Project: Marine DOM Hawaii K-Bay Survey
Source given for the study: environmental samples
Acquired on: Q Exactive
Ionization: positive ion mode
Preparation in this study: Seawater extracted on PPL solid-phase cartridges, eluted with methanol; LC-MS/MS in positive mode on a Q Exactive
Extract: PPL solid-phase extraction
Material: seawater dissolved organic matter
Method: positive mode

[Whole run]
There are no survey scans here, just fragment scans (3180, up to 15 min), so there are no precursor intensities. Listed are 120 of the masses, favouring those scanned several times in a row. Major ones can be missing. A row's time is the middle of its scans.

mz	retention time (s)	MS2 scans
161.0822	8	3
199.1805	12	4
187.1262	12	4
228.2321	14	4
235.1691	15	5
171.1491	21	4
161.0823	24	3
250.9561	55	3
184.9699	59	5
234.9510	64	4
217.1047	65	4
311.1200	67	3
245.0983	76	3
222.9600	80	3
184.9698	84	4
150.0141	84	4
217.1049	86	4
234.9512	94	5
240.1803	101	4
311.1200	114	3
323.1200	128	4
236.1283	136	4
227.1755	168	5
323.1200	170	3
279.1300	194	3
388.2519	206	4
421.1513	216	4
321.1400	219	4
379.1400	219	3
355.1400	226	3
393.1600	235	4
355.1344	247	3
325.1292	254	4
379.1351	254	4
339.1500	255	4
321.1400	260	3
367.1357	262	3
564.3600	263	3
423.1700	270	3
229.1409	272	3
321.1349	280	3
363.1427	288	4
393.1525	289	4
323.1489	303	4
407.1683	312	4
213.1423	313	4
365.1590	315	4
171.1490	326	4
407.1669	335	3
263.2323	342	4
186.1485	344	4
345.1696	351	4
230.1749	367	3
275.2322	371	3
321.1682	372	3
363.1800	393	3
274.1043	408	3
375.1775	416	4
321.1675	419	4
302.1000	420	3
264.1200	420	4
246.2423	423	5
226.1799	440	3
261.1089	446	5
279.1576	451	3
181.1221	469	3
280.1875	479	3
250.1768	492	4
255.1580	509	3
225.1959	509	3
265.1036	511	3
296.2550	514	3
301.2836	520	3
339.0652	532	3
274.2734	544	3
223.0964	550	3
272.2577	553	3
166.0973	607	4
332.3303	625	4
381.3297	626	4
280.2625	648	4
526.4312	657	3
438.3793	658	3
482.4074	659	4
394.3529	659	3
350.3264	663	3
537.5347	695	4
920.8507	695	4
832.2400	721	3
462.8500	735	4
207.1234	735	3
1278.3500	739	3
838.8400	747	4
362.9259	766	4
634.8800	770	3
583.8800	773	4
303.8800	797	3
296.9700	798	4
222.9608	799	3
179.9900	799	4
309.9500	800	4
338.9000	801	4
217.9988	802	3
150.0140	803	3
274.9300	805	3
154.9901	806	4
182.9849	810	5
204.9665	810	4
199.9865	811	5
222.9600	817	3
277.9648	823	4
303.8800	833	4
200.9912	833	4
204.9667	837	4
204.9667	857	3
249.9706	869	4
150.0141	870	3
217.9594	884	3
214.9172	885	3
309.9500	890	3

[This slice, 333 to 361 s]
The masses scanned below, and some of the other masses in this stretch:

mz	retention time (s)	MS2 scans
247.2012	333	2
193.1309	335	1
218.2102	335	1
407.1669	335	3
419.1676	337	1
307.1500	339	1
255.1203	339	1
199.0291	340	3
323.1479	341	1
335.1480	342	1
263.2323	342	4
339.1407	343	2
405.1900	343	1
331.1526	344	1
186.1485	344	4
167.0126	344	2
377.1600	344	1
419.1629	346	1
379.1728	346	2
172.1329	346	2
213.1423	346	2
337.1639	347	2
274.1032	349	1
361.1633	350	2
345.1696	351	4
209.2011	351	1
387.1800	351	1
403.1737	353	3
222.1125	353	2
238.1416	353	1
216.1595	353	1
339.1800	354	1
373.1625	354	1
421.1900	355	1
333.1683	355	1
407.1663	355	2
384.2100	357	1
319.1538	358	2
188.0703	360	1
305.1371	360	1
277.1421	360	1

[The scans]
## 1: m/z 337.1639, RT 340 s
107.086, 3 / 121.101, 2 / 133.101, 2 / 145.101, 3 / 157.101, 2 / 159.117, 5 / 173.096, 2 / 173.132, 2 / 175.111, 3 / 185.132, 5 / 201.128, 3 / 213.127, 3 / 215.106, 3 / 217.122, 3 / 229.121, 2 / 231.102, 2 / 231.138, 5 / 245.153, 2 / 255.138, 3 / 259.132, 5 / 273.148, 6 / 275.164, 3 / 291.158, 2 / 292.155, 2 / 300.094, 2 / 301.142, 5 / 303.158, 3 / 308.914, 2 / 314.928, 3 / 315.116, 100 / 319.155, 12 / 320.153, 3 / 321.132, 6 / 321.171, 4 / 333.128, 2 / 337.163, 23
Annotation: Ion C18H25O6+, likely [M+H]+ of C18H24O6; structure open. Some main peaks are unassigned, so the spectrum may be mixed.

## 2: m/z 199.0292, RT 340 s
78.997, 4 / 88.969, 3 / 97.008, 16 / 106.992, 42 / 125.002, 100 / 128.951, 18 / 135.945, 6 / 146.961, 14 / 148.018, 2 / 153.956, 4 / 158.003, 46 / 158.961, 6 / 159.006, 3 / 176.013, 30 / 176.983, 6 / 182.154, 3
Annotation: Reads as inorganic or metal-containing ion. A better scan would help confirm this. Confidence 0.78.

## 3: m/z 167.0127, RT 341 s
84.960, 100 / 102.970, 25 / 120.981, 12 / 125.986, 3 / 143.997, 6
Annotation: Reads as inorganic or metal-containing ion. Confidence 0.80.

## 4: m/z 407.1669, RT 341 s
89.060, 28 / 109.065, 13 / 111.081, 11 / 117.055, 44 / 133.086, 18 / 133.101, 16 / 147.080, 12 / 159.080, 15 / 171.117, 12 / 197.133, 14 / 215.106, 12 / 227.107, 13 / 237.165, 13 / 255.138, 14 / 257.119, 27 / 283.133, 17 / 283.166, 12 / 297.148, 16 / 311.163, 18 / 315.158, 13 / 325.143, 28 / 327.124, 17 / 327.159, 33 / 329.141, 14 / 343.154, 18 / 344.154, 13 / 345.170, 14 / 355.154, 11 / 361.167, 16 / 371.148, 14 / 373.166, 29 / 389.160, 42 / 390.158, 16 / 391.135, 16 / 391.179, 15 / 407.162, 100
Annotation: By mass alone: 171.117 C13H15+, 133.101 C10H13+, 117.055 C5H9O3+, 111.081 C7H11O+, 109.065 C7H9O+, 89.060 C4H9O2+. Often a marker: 89.060 (polyethylene glycol unit); isomers are possible.

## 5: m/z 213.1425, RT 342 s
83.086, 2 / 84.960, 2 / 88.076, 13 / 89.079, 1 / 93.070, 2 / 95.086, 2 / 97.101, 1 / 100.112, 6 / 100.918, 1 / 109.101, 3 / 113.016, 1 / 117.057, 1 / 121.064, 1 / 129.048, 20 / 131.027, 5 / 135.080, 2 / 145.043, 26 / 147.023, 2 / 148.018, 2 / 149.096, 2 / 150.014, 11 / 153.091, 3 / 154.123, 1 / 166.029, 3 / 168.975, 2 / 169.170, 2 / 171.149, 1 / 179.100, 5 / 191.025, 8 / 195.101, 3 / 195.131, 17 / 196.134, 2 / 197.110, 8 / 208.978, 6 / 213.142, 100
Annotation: Mass differences fit H2O to 195.131. By mass alone: 109.101 C8H13+, 100.112 C6H14N+, 95.086 C7H11+, 93.070 C7H9+, 83.086 C6H11+.

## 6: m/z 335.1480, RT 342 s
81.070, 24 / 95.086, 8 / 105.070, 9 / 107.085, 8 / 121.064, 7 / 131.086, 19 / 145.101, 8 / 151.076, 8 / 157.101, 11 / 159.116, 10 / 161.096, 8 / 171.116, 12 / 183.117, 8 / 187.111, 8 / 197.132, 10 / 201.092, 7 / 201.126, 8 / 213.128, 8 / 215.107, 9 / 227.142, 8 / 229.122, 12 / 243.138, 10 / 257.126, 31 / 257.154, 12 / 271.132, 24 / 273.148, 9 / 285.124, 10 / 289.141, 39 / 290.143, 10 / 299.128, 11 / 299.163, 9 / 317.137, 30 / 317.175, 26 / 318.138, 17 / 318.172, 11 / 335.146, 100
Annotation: Mass differences fit H2O to 317.137, 2 H2O to 299.128, CH2O2 + H2O to 271.132, C6H8O6 to 159.116. By mass alone: 171.116 C13H15+, 159.116 C12H15+, 157.101 C12H13+, 151.076 C9H11O2+, 145.101 C11H13+, 131.086 C10H11+, 107.085 C8H11+, 105.070 C8H9+, 95.086 C7H11+, 81.070 C6H9+.

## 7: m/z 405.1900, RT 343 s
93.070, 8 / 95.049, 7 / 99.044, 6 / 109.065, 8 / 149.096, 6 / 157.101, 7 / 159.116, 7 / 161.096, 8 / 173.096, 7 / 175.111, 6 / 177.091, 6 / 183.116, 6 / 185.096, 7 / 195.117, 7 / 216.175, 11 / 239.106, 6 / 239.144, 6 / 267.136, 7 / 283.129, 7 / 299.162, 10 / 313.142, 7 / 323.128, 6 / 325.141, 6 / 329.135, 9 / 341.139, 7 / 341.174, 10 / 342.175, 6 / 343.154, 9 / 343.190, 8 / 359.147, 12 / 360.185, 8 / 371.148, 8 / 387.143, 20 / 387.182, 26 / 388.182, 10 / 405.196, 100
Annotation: Mass differences fit CH2O2 + H2O to 341.174. By mass alone: 159.116 C12H15+, 157.101 C12H13+, 149.096 C10H13O+, 93.070 C7H9+.

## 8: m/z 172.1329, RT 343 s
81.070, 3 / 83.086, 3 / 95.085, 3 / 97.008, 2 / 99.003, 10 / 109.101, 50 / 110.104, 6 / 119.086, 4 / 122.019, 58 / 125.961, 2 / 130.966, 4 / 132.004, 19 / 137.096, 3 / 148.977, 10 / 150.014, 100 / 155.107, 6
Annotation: Ion C9H18NO2+, likely [M+NH4]+ of C9H14O2; structure open. Some main peaks are unassigned, so the spectrum may be mixed.

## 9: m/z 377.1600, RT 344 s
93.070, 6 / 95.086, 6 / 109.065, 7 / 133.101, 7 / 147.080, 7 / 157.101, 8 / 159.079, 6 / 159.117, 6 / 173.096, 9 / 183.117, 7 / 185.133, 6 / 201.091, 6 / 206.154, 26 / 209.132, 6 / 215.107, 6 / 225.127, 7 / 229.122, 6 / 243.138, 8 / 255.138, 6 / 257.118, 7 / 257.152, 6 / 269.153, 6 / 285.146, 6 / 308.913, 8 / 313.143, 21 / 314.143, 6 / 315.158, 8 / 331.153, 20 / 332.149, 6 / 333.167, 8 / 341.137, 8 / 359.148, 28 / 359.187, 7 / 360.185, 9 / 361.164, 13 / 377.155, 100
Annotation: Mass differences fit C6H10O5 to 215.107. By mass alone: 159.117 C12H15+, 157.101 C12H13+, 133.101 C10H13+, 109.065 C7H9O+, 95.086 C7H11+, 93.070 C7H9+.

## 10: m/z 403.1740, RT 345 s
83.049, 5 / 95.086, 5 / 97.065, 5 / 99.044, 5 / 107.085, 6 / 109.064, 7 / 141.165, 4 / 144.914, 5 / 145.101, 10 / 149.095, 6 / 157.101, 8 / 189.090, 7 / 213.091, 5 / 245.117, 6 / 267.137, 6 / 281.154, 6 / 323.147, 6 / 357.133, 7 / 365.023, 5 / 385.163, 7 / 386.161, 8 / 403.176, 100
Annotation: Tentative composition C22H27O7+. A better scan would help confirm this. Confidence 0.87.
Peak assignments: 83.049 C5H7O+ | 95.086 C7H11+ | 97.065 C6H9O+ | 99.044 C5H7O2+ | 107.085 C8H11+ | 109.064 C7H9O+ | 145.101 C11H13+ | 157.101 C12H13+ | 213.091 C14H13O2+ | 245.117 C15H17O3+ | 281.154 C19H21O2+ | 357.133 C20H21O6+ (loss of C2H6O) | 385.163 C22H25O6+ (loss of H2O) | 403.176 C22H27O7+ (precursor)

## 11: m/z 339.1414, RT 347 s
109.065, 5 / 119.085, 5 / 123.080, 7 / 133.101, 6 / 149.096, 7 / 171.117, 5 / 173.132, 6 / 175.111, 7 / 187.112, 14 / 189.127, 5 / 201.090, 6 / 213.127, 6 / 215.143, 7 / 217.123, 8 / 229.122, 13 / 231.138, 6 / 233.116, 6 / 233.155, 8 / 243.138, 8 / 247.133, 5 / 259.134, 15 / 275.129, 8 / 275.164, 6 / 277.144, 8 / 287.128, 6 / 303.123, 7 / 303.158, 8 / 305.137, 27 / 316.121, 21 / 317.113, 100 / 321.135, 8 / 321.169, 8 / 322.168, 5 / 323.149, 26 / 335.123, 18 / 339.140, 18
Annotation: Tentative composition C17H23O7+. Another ion of the same compound would help confirm this.

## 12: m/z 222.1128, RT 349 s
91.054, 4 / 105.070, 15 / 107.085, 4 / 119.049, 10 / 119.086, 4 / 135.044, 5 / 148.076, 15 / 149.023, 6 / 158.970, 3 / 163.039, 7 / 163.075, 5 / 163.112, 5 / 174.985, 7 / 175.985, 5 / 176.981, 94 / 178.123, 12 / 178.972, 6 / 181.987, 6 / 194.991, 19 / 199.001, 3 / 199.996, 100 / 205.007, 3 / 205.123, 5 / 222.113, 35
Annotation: Composition C12H16NO3+; not identified further. A better scan would help confirm this. Some main peaks are unassigned, so the spectrum may be mixed.

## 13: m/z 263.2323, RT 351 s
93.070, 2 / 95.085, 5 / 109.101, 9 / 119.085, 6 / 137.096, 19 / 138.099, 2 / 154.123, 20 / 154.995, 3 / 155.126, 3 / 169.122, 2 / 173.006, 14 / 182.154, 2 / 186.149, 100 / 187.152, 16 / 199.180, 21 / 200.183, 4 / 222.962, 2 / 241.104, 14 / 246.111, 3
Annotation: Formula candidates: C13H31N2O3+ 0.14.

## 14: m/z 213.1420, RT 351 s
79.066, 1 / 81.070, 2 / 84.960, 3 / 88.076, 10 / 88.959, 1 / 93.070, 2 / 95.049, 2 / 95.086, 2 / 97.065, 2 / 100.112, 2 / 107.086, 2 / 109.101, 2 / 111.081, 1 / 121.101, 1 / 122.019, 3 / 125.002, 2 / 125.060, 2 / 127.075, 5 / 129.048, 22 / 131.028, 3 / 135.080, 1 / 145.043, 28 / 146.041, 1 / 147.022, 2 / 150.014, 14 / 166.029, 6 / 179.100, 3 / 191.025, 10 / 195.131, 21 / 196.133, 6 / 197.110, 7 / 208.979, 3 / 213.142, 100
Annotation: Mass differences fit H2O to 195.131. By mass alone: 121.101 C9H13+, 109.101 C8H13+, 107.086 C8H11+, 100.112 C6H14N+, 95.086 C7H11+, 93.070 C7H9+, 81.070 C6H9+.

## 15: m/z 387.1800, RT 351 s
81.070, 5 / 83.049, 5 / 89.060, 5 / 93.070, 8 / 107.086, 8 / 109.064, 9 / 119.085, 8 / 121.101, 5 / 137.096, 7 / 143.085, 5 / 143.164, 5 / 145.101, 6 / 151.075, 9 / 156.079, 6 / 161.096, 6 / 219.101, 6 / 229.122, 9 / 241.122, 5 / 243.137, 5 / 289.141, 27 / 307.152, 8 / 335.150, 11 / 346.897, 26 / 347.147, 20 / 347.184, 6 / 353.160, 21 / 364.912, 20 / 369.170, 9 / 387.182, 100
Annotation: Tentative composition C22H27O6+. Confidence 0.64.
Peak assignments: 81.070 C6H9+ | 83.049 C5H7O+ | 93.070 C7H9+ | 107.086 C8H11+ | 109.064 C7H9O+ | 119.085 C9H11+ | 121.101 C9H13+ | 137.096 C9H13O+ | 143.085 C11H11+ | 145.101 C11H13+ | 151.075 C9H11O2+ | 161.096 C11H13O+ | 219.101 C13H15O3+ | 229.122 C15H17O2+ | 241.122 C16H17O2+ | 243.137 C16H19O2+ | 307.152 C17H23O5+ (loss of C5H4O) | 335.150 C18H23O6+ (loss of C4H4) | 369.170 C22H25O5+ (loss of H2O) | 387.182 C22H27O6+ (precursor)

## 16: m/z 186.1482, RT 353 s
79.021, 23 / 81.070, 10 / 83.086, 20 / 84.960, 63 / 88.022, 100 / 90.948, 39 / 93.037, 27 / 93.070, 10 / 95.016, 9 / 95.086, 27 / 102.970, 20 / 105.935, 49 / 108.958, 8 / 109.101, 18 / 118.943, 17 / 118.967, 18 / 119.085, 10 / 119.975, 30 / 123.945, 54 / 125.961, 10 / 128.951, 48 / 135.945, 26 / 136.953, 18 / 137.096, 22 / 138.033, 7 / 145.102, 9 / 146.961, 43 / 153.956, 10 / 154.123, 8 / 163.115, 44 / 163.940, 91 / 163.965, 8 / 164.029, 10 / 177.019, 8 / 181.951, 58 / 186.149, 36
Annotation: Tentative composition C10H20NO2+. Some main peaks are unassigned, so the spectrum may be mixed.

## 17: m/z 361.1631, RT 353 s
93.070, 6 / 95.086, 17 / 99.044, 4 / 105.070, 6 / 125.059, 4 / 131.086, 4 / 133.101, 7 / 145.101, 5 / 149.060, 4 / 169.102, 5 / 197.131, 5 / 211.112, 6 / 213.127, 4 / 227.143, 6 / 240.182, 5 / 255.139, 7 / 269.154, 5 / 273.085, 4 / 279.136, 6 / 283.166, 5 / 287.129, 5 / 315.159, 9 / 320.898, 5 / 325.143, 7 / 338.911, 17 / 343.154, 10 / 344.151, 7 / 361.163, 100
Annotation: Ion C20H25O6+, likely [M+H]+ of C20H24O6; structure open. Confidence 0.85.
Peak assignments: 93.070 C7H9+ | 95.086 C7H11+ | 99.044 C5H7O2+ | 105.070 C8H9+ | 125.059 C7H9O2+ | 131.086 C10H11+ | 133.101 C10H13+ | 145.101 C11H13+ | 149.060 C9H9O2+ | 169.102 C13H13+ | 211.112 C15H15O+ | 213.127 C15H17O+ | 227.143 C16H19O+ | 255.139 C17H19O2+ | 269.154 C18H21O2+ (loss of C2H4O4) | 315.159 C19H23O4+ (loss of CH2O2) | 325.143 C20H21O4+ (loss of 2 H2O) | 343.154 C20H23O5+ (loss of H2O) | 361.163 C20H25O6+ (precursor)
Ranked candidates for C20H24O6 [M+H]+: Triptolide, CC(C)C12OC1C1OC13C1(C)CCC4=C(COC4=O)C1CC1OC13C2O, p=44% | CC(CO)C1CC2OC23C2(C)CCC4=C(COC4=O)C2CC2OC23C1=O, p=17% | C=C1CCC2C3(C)CCCC24C(OC3=O)OC(C2=CC(=O)OC2O)CC14, p=9% | CC(C)C12OC1CC1(O)C3(C)CCC4=C(COC4=O)C3CC3OC31C2=O, p=7% | something else, p=23%

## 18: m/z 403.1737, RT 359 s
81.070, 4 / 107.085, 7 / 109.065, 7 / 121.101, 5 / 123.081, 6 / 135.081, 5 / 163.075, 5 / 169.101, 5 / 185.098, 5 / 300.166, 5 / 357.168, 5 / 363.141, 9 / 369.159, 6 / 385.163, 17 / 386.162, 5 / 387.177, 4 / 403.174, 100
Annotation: Composition C22H27O7+; not identified further. A better scan would help confirm this. Confidence 0.96.
Peak assignments: 81.070 C6H9+ | 107.085 C8H11+ | 109.065 C7H9O+ | 121.101 C9H13+ | 123.081 C8H11O+ | 135.081 C9H11O+ | 163.075 C10H11O2+ | 169.101 C13H13+ | 385.163 C22H25O6+ (loss of H2O) | 403.174 C22H27O7+ (precursor)

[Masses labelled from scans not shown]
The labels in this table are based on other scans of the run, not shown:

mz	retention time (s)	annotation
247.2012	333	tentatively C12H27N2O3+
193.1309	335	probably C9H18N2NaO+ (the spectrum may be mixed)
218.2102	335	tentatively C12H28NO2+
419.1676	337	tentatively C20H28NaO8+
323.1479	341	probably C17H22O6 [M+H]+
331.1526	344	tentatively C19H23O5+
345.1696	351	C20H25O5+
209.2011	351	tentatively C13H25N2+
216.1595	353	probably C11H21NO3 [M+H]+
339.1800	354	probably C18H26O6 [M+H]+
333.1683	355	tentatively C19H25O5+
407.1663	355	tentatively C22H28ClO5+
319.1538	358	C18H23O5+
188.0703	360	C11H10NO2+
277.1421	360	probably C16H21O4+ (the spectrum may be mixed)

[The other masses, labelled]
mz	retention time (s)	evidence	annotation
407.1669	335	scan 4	unlabelled
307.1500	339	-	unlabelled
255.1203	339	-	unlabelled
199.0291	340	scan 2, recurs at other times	probably an inorganic or metal-containing ion (perhaps background, or a peak's tail)
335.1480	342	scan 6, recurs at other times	unlabelled (perhaps background, or a peak's tail)
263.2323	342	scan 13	unlabelled
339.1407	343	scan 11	tentatively C17H23O7+
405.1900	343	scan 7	unlabelled
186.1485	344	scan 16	tentatively C10H20NO2+ (the spectrum may be mixed)
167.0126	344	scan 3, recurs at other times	probably an inorganic or metal-containing ion (perhaps background, or a peak's tail)
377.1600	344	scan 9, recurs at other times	unlabelled (perhaps background, or a peak's tail)
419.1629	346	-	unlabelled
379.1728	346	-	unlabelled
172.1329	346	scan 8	probably C9H14O2 [M+NH4]+ (the spectrum may be mixed)
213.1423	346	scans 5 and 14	unlabelled
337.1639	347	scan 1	probably C18H24O6 [M+H]+ (the spectrum may be mixed)
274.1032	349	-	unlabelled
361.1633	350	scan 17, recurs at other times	probably C20H24O6 [M+H]+ (perhaps background, or a peak's tail)
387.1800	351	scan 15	tentatively C22H27O6+
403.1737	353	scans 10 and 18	tentatively C22H27O7+
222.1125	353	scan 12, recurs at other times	probably C12H16NO3+ (the spectrum may be mixed) (perhaps background, or a peak's tail)
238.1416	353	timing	probably [M+Na]+ of the molecule that gives 216.1595 (C11H21NO3)
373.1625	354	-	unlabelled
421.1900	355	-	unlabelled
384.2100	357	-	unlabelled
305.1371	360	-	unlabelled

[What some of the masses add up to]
- At 353 s, 2 masses probably come from one molecule, C11H21NO3: 216.1595 [M+H]+ and 238.1416 [M+Na]+.